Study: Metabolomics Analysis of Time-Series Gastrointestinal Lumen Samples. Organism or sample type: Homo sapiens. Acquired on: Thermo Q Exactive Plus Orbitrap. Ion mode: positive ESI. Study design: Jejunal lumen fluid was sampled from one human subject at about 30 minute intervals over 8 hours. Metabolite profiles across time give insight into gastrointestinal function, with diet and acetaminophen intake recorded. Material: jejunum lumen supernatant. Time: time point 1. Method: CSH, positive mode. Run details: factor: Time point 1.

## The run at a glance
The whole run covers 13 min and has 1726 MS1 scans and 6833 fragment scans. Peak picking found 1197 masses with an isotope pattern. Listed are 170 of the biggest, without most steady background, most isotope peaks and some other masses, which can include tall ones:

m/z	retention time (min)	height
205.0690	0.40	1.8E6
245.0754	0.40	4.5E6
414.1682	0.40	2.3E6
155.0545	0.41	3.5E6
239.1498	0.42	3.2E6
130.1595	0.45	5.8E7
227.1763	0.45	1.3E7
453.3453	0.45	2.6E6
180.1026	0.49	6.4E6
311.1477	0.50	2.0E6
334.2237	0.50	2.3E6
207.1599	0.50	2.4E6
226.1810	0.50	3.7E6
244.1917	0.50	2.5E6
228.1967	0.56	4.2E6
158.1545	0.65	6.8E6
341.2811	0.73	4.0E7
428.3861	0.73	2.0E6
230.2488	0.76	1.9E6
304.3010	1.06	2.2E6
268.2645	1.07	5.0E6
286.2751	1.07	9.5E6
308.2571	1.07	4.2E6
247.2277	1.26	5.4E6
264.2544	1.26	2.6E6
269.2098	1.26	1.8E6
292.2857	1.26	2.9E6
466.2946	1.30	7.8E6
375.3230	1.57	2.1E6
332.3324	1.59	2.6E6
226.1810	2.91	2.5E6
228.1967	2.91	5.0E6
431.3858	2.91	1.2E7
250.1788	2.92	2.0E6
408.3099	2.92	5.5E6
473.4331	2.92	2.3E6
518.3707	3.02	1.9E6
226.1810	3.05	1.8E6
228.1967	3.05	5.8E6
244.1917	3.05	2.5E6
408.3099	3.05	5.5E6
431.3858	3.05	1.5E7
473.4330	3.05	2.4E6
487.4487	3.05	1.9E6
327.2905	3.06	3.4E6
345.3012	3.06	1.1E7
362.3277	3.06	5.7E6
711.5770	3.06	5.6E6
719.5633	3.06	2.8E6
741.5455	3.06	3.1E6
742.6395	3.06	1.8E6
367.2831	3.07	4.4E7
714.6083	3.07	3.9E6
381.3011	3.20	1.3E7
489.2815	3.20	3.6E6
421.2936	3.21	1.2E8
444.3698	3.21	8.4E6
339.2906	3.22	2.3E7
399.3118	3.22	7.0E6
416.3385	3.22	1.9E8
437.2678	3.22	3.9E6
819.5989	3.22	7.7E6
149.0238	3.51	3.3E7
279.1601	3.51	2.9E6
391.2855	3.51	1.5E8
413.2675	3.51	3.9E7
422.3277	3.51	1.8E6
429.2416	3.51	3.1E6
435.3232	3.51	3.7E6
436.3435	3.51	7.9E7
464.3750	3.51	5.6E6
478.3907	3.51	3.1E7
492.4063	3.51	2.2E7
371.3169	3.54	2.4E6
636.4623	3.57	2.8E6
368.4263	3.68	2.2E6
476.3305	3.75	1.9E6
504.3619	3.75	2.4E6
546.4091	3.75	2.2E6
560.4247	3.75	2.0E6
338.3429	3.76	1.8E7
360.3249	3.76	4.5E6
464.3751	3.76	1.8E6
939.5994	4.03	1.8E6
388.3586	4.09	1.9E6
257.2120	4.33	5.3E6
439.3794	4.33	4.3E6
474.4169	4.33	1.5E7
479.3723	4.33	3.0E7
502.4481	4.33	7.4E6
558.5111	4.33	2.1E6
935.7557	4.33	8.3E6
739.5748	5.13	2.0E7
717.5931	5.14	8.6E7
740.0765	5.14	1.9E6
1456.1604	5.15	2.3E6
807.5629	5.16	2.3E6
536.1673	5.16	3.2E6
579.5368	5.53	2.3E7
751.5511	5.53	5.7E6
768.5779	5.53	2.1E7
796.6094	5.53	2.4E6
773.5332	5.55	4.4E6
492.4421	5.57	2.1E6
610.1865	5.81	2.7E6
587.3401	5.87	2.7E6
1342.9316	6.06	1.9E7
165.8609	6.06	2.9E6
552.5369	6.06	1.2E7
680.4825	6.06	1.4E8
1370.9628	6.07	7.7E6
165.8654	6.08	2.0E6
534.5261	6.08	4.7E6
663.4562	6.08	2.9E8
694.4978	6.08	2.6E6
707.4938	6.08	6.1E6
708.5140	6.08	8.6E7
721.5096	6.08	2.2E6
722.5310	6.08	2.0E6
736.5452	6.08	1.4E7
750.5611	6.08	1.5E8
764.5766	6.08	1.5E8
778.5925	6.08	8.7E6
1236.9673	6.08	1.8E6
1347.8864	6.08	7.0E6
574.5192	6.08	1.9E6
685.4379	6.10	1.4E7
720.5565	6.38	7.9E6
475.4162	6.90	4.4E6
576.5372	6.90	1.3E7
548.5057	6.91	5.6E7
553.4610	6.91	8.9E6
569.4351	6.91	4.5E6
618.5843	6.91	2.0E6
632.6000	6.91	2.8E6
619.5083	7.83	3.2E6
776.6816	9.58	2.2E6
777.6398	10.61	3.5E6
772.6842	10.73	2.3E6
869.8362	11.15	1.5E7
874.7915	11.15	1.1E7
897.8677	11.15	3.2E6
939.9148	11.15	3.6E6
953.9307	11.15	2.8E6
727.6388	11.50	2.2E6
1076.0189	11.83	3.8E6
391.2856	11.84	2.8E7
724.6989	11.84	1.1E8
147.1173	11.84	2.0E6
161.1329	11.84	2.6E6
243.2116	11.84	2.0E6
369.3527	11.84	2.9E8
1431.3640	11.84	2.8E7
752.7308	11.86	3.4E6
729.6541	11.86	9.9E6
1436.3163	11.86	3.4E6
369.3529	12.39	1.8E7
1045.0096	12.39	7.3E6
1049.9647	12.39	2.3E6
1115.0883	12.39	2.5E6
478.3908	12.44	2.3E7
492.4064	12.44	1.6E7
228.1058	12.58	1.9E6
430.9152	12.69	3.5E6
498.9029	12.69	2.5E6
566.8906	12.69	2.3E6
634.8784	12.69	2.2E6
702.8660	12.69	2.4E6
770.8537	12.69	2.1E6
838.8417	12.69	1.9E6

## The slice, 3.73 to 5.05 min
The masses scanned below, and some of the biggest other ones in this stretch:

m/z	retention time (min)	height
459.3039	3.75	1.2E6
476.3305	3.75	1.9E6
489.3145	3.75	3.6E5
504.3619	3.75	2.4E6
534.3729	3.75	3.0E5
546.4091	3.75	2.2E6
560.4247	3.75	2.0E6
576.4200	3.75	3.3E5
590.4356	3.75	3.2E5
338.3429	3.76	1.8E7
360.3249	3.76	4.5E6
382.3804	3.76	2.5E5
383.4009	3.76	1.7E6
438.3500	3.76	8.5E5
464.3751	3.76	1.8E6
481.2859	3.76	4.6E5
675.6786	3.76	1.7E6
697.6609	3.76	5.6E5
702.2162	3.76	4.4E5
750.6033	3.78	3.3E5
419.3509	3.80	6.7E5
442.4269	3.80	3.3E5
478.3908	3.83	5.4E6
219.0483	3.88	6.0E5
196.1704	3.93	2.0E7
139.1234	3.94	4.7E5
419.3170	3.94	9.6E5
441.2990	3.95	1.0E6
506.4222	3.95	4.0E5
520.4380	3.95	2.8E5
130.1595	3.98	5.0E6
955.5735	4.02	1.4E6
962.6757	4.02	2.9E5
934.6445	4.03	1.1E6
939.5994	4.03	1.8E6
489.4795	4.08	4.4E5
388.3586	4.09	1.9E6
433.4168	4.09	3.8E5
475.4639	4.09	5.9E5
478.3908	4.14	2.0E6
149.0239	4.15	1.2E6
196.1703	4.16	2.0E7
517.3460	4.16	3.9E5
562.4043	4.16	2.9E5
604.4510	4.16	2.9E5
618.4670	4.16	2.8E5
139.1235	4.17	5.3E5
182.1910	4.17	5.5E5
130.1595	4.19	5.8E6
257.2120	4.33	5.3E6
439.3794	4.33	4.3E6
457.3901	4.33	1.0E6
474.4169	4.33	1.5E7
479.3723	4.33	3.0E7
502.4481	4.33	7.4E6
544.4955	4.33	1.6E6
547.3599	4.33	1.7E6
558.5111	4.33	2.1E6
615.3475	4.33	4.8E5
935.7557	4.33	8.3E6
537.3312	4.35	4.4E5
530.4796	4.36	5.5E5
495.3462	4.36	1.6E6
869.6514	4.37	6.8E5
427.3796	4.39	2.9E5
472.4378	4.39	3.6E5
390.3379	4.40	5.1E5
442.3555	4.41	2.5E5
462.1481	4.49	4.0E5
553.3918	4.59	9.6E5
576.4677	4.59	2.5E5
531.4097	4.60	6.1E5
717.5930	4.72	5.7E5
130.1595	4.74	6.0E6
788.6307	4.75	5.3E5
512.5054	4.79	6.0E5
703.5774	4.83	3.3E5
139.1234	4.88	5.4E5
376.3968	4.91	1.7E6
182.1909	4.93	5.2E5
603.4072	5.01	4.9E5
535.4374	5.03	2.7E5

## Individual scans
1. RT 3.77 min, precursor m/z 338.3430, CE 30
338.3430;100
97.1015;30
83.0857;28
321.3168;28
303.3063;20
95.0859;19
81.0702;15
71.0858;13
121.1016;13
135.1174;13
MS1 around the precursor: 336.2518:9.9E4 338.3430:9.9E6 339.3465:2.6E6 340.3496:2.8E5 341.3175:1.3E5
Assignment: Likely formula C22H43NO ([M+H]+, ion C22H44NO+). Confidence 0.97. Likely class: Fatty Acyls.
Annotated peaks:
- 338.3430 C22H44NO+ (precursor)
- 321.3168 C22H41O+
- 303.3063 C22H39+
- 135.1174 C10H15+
- 121.1016 C9H13+
- 97.1015 C7H13+
- 95.0859 C7H11+
- 83.0857 C6H11+
- 81.0702 C6H9+
- 71.0858 C5H11+

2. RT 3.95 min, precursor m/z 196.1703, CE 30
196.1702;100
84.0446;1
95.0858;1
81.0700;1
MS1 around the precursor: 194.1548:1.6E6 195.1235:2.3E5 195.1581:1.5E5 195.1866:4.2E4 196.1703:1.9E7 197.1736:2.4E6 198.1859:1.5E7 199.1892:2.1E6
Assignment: Composition C12H22NO+; not identified further. Confidence 1.00.
Annotated peaks:
- 196.1702 C12H22NO+ (precursor)
- 95.0858 C7H11+
- 84.0446 C4H6NO+
- 81.0700 C6H9+

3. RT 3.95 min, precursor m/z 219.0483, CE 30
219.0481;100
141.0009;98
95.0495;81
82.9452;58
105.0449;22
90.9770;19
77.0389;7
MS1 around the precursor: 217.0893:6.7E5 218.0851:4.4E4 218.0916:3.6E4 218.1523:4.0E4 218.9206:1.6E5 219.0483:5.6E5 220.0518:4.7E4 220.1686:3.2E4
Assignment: [M+H]+ of C12H10O2S: Diphenylsulfone, O=S(=O)(c1ccccc1)c1ccccc1. Confidence 0.91. Likely class: Benzene and substituted derivatives.
Ranked candidates for C12H10O2S [M+H]+:
- 91% Diphenylsulfone, O=S(=O)(c1ccccc1)c1ccccc1
- 9% something else
Annotated peaks:
- 219.0481 C12H11O2S+ (precursor)
- 141.0009 C6H5O2S+ from *S(=O)(=O)c1ccccc1
- 95.0495 C6H7O+
- 77.0389 C6H5+ phenyl

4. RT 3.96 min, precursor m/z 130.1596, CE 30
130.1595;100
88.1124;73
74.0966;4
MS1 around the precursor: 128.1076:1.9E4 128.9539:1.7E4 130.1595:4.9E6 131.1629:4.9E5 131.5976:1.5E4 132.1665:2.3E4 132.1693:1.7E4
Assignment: Composition C8H20N+; not identified further. Confidence 1.00. Likely class: Organonitrogen compounds.
Annotated peaks:
- 130.1595 C8H20N+ (precursor)
- 88.1124 C5H14N+
- 74.0966 C4H12N+

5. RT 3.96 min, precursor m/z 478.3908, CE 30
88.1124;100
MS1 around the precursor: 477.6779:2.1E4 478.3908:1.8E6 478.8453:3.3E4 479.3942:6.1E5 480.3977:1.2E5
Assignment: Composition C29H52NO4+; not identified further. Confidence 0.93.
Annotated peaks:
- 88.1124 C5H14N+

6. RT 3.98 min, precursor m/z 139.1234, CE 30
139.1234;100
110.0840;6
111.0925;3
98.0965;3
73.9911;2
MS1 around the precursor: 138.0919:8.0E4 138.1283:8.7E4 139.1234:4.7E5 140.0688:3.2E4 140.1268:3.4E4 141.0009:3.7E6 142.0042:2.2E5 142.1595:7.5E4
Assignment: Composition C8H15N2+; not identified further. Confidence 0.99.
Annotated peaks:
- 139.1234 C8H15N2+ (precursor)
- 111.0925 C6H11N2+
- 98.0965 C6H12N+

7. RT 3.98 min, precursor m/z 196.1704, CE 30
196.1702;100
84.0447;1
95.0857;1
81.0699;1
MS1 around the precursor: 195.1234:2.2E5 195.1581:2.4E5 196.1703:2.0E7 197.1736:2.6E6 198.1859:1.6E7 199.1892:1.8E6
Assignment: Composition C12H22NO+; not identified further. Confidence 1.00.
Annotated peaks:
- 196.1702 C12H22NO+ (precursor)
- 95.0857 C7H11+
- 84.0447 C4H6NO+
- 81.0699 C6H9+

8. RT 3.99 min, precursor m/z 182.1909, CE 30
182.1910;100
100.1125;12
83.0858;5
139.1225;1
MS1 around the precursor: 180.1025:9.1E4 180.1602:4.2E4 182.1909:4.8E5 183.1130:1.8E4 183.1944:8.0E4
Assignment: Composition C12H24N+; not identified further. Confidence 1.00.
Annotated peaks:
- 182.1910 C12H24N+ (precursor)
- 100.1125 C6H14N+
- 83.0858 C6H11+

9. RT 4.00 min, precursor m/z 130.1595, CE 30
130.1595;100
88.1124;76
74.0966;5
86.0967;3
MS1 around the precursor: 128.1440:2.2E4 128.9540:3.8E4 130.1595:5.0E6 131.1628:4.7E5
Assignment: Composition C8H20N+; not identified further. Confidence 1.00. Likely class: Organonitrogen compounds.
Annotated peaks:
- 130.1595 C8H20N+ (precursor)
- 88.1124 C5H14N+
- 86.0967 C5H12N+
- 74.0966 C4H12N+

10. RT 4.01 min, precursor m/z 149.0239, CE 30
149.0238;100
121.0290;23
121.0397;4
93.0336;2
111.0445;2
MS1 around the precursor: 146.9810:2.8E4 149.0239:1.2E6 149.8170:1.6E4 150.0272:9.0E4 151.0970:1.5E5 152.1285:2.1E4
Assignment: Composition C8H5O3+; not identified further. Possibly formed in the source. Confidence 1.00.
Annotated peaks:
- 149.0238 C8H5O3+ (precursor)
- 121.0290 C7H5O2+
- 93.0336 C6H5O+

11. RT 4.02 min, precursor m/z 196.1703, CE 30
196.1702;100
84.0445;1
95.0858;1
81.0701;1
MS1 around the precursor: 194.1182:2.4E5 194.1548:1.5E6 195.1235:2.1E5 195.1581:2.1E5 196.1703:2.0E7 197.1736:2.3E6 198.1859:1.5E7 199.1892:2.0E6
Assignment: Composition C12H22NO+; not identified further. Confidence 1.00.
Annotated peaks:
- 196.1702 C12H22NO+ (precursor)
- 95.0858 C7H11+
- 84.0445 C4H6NO+
- 81.0701 C6H9+

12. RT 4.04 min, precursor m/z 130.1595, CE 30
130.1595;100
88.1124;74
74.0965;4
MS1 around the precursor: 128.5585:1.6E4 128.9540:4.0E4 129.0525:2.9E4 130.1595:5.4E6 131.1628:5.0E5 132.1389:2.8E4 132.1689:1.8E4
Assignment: Composition C8H20N+; not identified further. Confidence 1.00. Likely class: Organonitrogen compounds.
Annotated peaks:
- 130.1595 C8H20N+ (precursor)
- 88.1124 C5H14N+
- 74.0965 C4H12N+

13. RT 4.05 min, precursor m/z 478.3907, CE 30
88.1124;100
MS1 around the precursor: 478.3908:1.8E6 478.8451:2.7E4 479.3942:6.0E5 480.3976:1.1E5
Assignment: Composition C29H52NO4+; not identified further. Confidence 0.90. Likely class: Steroids and steroid derivatives.
Annotated peaks:
- 88.1124 C5H14N+

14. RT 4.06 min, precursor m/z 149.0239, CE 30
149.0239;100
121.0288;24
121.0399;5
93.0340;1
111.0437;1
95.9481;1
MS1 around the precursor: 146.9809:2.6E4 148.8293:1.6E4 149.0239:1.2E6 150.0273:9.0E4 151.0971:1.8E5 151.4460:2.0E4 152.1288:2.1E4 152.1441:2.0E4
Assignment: Composition C8H5O3+; not identified further. Possibly formed in the source. Confidence 1.00.
Annotated peaks:
- 149.0239 C8H5O3+ (precursor)
- 121.0288 C7H5O2+
- 93.0340 C6H5O+

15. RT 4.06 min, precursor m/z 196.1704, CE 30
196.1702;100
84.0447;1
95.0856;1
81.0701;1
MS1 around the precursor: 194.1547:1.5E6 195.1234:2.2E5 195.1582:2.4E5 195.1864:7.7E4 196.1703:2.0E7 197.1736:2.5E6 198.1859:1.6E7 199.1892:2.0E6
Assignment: Composition C12H22NO+; not identified further. Confidence 1.00.
Annotated peaks:
- 196.1702 C12H22NO+ (precursor)
- 95.0856 C7H11+
- 84.0447 C4H6NO+
- 81.0701 C6H9+

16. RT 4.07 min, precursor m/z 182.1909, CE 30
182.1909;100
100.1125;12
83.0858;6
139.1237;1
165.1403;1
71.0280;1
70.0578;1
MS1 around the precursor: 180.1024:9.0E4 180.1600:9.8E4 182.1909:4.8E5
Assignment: Composition C12H24N+; not identified further. Confidence 1.00.
Annotated peaks:
- 182.1909 C12H24N+ (precursor)
- 100.1125 C6H14N+
- 83.0858 C6H11+

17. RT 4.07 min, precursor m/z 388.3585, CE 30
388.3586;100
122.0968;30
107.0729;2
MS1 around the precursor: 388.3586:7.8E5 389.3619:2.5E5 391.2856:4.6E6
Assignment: Likely formula C26H45NO ([M+H]+, ion C26H46NO+). Confidence 0.95.
Annotated peaks:
- 388.3586 C26H46NO+ (precursor)
- 122.0968 C8H12N+

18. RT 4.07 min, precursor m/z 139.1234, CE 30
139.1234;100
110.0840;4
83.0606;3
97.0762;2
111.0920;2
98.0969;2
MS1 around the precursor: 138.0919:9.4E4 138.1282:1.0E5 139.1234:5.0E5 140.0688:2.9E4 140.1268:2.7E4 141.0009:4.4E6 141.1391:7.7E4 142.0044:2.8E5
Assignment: Composition C8H15N2+; not identified further. Confidence 0.99.
Annotated peaks:
- 139.1234 C8H15N2+ (precursor)
- 111.0920 C6H11N2+
- 98.0969 C6H12N+
- 97.0762 C5H9N2+
- 83.0606 C4H7N2+

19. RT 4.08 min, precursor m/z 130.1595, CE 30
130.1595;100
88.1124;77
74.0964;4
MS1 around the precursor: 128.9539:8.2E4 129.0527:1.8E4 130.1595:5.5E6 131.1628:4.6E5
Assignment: Composition C8H20N+; not identified further. Confidence 1.00. Likely class: Organonitrogen compounds.
Annotated peaks:
- 130.1595 C8H20N+ (precursor)
- 88.1124 C5H14N+
- 74.0964 C4H12N+

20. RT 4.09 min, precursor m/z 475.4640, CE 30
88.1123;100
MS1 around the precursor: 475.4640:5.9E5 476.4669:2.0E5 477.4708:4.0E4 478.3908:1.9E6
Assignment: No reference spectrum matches. Tentative formulas, best first: C31H59N2O+ 0.88. If right, neutral C31H58N2O, [M+H]+. By mass alone: 88.1123 C5H14N+.

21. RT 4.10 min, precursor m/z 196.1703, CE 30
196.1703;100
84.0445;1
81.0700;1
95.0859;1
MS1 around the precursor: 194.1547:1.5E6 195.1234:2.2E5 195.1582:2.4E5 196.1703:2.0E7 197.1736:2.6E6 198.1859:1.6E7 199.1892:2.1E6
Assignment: Composition C12H22NO+; not identified further. Confidence 1.00.
Annotated peaks:
- 196.1703 C12H22NO+ (precursor)
- 95.0859 C7H11+
- 84.0445 C4H6NO+
- 81.0700 C6H9+

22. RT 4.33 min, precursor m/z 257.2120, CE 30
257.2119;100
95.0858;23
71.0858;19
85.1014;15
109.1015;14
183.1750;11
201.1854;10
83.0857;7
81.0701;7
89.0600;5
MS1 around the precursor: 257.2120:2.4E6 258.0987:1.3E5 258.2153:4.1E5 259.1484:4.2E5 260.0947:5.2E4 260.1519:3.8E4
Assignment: Composition C15H29O3+; not identified further. Confidence 1.00. Likely class: Glycerolipids.
Annotated peaks:
- 257.2119 C15H29O3+ (precursor)
- 201.1854 C12H25O2+
- 183.1750 C12H23O+
- 109.1015 C8H13+
- 95.0858 C7H11+
- 85.1014 C6H13+
- 83.0857 C6H11+
- 81.0701 C6H9+
- 71.0858 C5H11+

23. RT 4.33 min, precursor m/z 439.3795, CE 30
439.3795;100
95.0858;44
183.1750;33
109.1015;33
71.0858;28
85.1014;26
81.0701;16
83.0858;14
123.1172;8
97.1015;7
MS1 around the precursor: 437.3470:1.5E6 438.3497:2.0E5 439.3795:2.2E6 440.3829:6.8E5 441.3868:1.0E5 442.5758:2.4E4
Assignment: Composition C27H51O4+; not identified further. Confidence 0.99. Likely class: Glycerolipids.
Annotated peaks:
- 439.3795 C27H51O4+ (precursor)
- 183.1750 C12H23O+
- 123.1172 C9H15+
- 109.1015 C8H13+
- 97.1015 C7H13+
- 95.0858 C7H11+
- 85.1014 C6H13+
- 83.0858 C6H11+
- 81.0701 C6H9+
- 71.0858 C5H11+

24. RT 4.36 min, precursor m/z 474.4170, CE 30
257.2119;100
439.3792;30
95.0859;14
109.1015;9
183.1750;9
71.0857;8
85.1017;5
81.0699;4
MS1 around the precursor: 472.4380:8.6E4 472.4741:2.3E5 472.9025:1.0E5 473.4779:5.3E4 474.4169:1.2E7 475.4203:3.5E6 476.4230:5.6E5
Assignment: The fragments point to diacylglycerol: DG 12:0_12:0, C27H52O5, [M+NH4]+.
Annotated peaks:
- 439.3792 C27H51O4+
- 257.2119 C15H29O3+
- 183.1750 C12H23O+
- 109.1015 C8H13+
- 95.0859 C7H11+
- 85.1017 C6H13+
- 81.0699 C6H9+
- 71.0857 C5H11+

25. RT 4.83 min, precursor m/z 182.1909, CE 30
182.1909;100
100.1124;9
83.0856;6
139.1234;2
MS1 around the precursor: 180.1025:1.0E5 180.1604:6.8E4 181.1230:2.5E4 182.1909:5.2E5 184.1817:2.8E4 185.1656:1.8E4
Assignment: Composition C12H24N+; not identified further. Confidence 1.00.
Annotated peaks:
- 182.1909 C12H24N+ (precursor)
- 100.1124 C6H14N+
- 83.0856 C6H11+

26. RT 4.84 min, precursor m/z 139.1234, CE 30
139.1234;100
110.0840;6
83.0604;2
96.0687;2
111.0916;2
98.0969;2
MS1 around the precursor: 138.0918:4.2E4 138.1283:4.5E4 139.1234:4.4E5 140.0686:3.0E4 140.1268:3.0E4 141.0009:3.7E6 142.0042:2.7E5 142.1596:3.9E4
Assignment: Composition C8H15N2+; not identified further. Confidence 1.00.
Annotated peaks:
- 139.1234 C8H15N2+ (precursor)
- 111.0916 C6H11N2+
- 98.0969 C6H12N+
- 83.0604 C4H7N2+

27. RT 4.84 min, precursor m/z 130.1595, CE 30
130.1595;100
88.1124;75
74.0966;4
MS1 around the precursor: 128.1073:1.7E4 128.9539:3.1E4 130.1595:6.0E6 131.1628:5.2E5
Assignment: Composition C8H20N+; not identified further. Confidence 1.00. Likely class: Organonitrogen compounds.
Annotated peaks:
- 130.1595 C8H20N+ (precursor)
- 88.1124 C5H14N+
- 74.0966 C4H12N+

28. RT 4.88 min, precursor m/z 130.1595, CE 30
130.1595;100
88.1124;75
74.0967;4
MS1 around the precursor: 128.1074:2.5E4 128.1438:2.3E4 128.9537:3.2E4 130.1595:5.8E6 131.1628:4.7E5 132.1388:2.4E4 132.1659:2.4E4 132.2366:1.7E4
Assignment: Composition C8H20N+; not identified further. Confidence 1.00. Likely class: Organonitrogen compounds.
Annotated peaks:
- 130.1595 C8H20N+ (precursor)
- 88.1124 C5H14N+
- 74.0967 C4H12N+

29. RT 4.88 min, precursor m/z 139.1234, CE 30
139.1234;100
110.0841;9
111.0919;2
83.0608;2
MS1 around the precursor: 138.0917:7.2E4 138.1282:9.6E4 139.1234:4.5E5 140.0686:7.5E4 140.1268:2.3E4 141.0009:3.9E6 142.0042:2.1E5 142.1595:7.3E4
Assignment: Composition C8H15N2+; not identified further. Confidence 0.99.
Annotated peaks:
- 139.1234 C8H15N2+ (precursor)
- 111.0919 C6H11N2+
- 83.0608 C4H7N2+

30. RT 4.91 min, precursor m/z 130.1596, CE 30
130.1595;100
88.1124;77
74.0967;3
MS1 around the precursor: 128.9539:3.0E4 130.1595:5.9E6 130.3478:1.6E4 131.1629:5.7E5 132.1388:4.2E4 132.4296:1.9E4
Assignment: Composition C8H20N+; not identified further. Confidence 1.00. Likely class: Organonitrogen compounds.
Annotated peaks:
- 130.1595 C8H20N+ (precursor)
- 88.1124 C5H14N+
- 74.0967 C4H12N+

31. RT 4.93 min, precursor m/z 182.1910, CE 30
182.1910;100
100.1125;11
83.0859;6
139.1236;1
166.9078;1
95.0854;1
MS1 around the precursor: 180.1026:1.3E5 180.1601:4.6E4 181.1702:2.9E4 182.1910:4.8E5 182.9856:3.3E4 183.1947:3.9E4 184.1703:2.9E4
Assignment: Composition C12H24N+; not identified further. Confidence 1.00.
Annotated peaks:
- 182.1910 C12H24N+ (precursor)
- 100.1125 C6H14N+
- 95.0854 C7H11+
- 83.0859 C6H11+

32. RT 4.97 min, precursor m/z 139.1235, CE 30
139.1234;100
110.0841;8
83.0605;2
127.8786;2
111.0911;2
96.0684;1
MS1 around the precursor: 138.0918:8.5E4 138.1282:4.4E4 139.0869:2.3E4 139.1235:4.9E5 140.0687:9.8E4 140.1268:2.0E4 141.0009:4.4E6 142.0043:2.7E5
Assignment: Composition C8H15N2+; not identified further. Confidence 0.99.
Annotated peaks:
- 139.1234 C8H15N2+ (precursor)
- 111.0911 C6H11N2+
- 83.0605 C4H7N2+

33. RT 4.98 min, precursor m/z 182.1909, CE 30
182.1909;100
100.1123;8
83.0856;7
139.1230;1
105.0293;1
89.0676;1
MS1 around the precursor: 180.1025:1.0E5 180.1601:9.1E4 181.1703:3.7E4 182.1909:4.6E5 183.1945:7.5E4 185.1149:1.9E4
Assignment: Composition C12H24N+; not identified further. Confidence 1.00.
Annotated peaks:
- 182.1909 C12H24N+ (precursor)
- 100.1123 C6H14N+
- 83.0856 C6H11+

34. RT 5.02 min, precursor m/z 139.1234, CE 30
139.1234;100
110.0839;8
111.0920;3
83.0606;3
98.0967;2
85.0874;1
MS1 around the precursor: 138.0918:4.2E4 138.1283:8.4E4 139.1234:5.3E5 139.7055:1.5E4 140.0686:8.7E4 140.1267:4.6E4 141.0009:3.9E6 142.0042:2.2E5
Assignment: Composition C8H15N2+; not identified further. Confidence 0.99.
Annotated peaks:
- 139.1234 C8H15N2+ (precursor)
- 111.0920 C6H11N2+
- 98.0967 C6H12N+
- 83.0606 C4H7N2+

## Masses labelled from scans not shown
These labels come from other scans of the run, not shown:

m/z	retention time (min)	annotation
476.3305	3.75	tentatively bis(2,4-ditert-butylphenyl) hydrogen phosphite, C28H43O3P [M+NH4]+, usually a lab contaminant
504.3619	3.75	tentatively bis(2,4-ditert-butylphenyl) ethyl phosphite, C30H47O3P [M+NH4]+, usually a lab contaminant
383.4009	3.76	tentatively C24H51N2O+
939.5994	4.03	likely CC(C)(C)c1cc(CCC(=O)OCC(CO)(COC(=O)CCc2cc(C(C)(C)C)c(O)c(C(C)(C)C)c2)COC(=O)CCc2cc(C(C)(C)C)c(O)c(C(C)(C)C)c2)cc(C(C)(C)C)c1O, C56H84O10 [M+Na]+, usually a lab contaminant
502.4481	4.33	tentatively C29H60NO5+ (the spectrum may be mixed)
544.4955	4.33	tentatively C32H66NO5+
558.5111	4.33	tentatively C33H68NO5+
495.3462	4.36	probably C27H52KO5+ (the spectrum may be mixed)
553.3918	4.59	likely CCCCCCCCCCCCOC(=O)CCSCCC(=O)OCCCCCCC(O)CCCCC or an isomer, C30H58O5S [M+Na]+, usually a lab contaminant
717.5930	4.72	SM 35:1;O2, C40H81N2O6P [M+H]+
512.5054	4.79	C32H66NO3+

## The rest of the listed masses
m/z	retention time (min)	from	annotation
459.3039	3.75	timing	probably [M+H]+ of the molecule that gives 476.3305 (C28H43O3P), usually a lab contaminant
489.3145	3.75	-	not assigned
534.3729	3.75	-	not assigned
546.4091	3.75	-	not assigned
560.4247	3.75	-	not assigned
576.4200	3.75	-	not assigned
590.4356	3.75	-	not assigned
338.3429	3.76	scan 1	probably C22H43NO [M+H]+
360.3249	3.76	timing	probably [M+Na]+ of the molecule that gives 338.3429 (C22H43NO)
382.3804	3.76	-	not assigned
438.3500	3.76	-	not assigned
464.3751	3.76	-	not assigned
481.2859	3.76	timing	probably [M+Na]+ of the molecule that gives 476.3305 (C28H43O3P), usually a lab contaminant
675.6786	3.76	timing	probably [2M+H]+ of the molecule that gives 338.3429 (C22H43NO)
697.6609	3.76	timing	probably [2M+Na]+ of the molecule that gives 338.3429 (C22H43NO)
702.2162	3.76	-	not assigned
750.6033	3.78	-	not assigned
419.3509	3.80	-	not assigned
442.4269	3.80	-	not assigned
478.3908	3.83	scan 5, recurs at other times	C29H52NO4+ (perhaps background, or a peak's tail)
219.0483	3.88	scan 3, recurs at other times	Diphenylsulfone, C12H10O2S [M+H]+, usually a lab contaminant (perhaps background, or a peak's tail)
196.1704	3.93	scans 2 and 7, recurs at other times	C12H22NO+ (perhaps background, or a peak's tail)
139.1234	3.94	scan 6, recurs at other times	C8H15N2+ (perhaps background, or a peak's tail)
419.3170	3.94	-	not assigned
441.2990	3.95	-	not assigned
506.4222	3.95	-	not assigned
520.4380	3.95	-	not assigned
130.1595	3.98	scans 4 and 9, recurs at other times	C8H20N+ (perhaps background, or a peak's tail)
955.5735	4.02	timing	probably [M+K]+ of the molecule that gives 939.5994 (C56H84O10), usually a lab contaminant
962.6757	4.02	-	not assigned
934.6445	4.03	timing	probably [M+NH4]+ of the molecule that gives 939.5994 (C56H84O10), usually a lab contaminant
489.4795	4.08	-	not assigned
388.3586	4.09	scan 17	probably C26H45NO [M+H]+
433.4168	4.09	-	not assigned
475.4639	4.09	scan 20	not assigned
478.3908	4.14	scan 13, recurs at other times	C29H52NO4+ (perhaps background, or a peak's tail)
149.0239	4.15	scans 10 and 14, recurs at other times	C8H5O3+ (perhaps background, or a peak's tail)
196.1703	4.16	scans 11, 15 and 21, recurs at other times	C12H22NO+ (perhaps background, or a peak's tail)
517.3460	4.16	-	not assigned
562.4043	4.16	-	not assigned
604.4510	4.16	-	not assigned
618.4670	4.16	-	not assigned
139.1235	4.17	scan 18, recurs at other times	C8H15N2+ (perhaps background, or a peak's tail)
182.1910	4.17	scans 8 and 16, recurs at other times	C12H24N+ (perhaps background, or a peak's tail)
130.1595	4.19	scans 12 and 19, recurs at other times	C8H20N+ (perhaps background, or a peak's tail)
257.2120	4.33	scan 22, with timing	C15H29O3+, probably an in-source fragment of the molecule that gives 474.4169 (DG 12:0_12:0)
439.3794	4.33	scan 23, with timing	probably [M+H-H2O]+ of the molecule that gives 474.4169 (DG 12:0_12:0)
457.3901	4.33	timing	probably [M+H]+ of the molecule that gives 474.4169 (DG 12:0_12:0)
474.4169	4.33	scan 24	DG 12:0_12:0, C27H52O5 [M+NH4]+
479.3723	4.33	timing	probably [M+Na]+ of the molecule that gives 474.4169 (DG 12:0_12:0)
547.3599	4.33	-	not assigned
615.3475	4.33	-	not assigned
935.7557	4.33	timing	probably [2M+Na]+ of the molecule that gives 474.4169 (DG 12:0_12:0)
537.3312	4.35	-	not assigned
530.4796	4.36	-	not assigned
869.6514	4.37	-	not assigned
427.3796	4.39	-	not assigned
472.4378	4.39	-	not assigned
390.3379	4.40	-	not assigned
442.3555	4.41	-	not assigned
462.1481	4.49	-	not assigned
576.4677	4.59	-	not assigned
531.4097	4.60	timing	probably [M+H]+ of the molecule that gives 553.3918 (likely CCCCCCCCCCCCOC(=O)CCSCCC(=O)OCCCCCCC(O)CCCCC or an isomer), usually a lab contaminant
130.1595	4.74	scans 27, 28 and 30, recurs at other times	C8H20N+ (perhaps background, or a peak's tail)
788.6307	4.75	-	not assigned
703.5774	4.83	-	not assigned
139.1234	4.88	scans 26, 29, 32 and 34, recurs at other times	C8H15N2+ (perhaps background, or a peak's tail)
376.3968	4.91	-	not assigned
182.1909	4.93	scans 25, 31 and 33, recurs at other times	C12H24N+ (perhaps background, or a peak's tail)
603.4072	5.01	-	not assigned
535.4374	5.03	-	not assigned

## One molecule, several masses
- At 3.75 min, 3 masses probably come from one molecule, tentatively bis(2,4-ditert-butylphenyl) hydrogen phosphite (C28H43O3P), usually a lab contaminant: 476.3305 [M+NH4]+, 459.3039 [M+H]+ and 481.2859 [M+Na]+.
- At 3.76 min, 4 masses probably come from one molecule, C22H43NO: 338.3429 [M+H]+, 360.3249 [M+Na]+, 675.6786 [2M+H]+ and 697.6609 [2M+Na]+.
- At 4.03 min, 3 masses probably come from one molecule, likely CC(C)(C)c1cc(CCC(=O)OCC(CO)(COC(=O)CCc2cc(C(C)(C)C)c(O)c(C(C)(C)C)c2)COC(=O)CCc2cc(C(C)(C)C)c(O)c(C(C)(C)C)c2)cc(C(C)(C)C)c1O (C56H84O10), usually a lab contaminant: 939.5994 [M+Na]+, 934.6445 [M+NH4]+ and 955.5735 [M+K]+.
- At 4.33 min, 6 masses probably come from one molecule, DG 12:0_12:0 (C27H52O5): 474.4169 [M+NH4]+, 457.3901 [M+H]+, 479.3723 [M+Na]+, 439.3794 [M+H-H2O]+, 935.7557 [2M+Na]+ and 257.2120 fragment.
- At 4.59 min, 2 masses probably come from one molecule, likely CCCCCCCCCCCCOC(=O)CCSCCC(=O)OCCCCCCC(O)CCCCC or an isomer (C30H58O5S), usually a lab contaminant: 553.3918 [M+Na]+ and 531.4097 [M+H]+.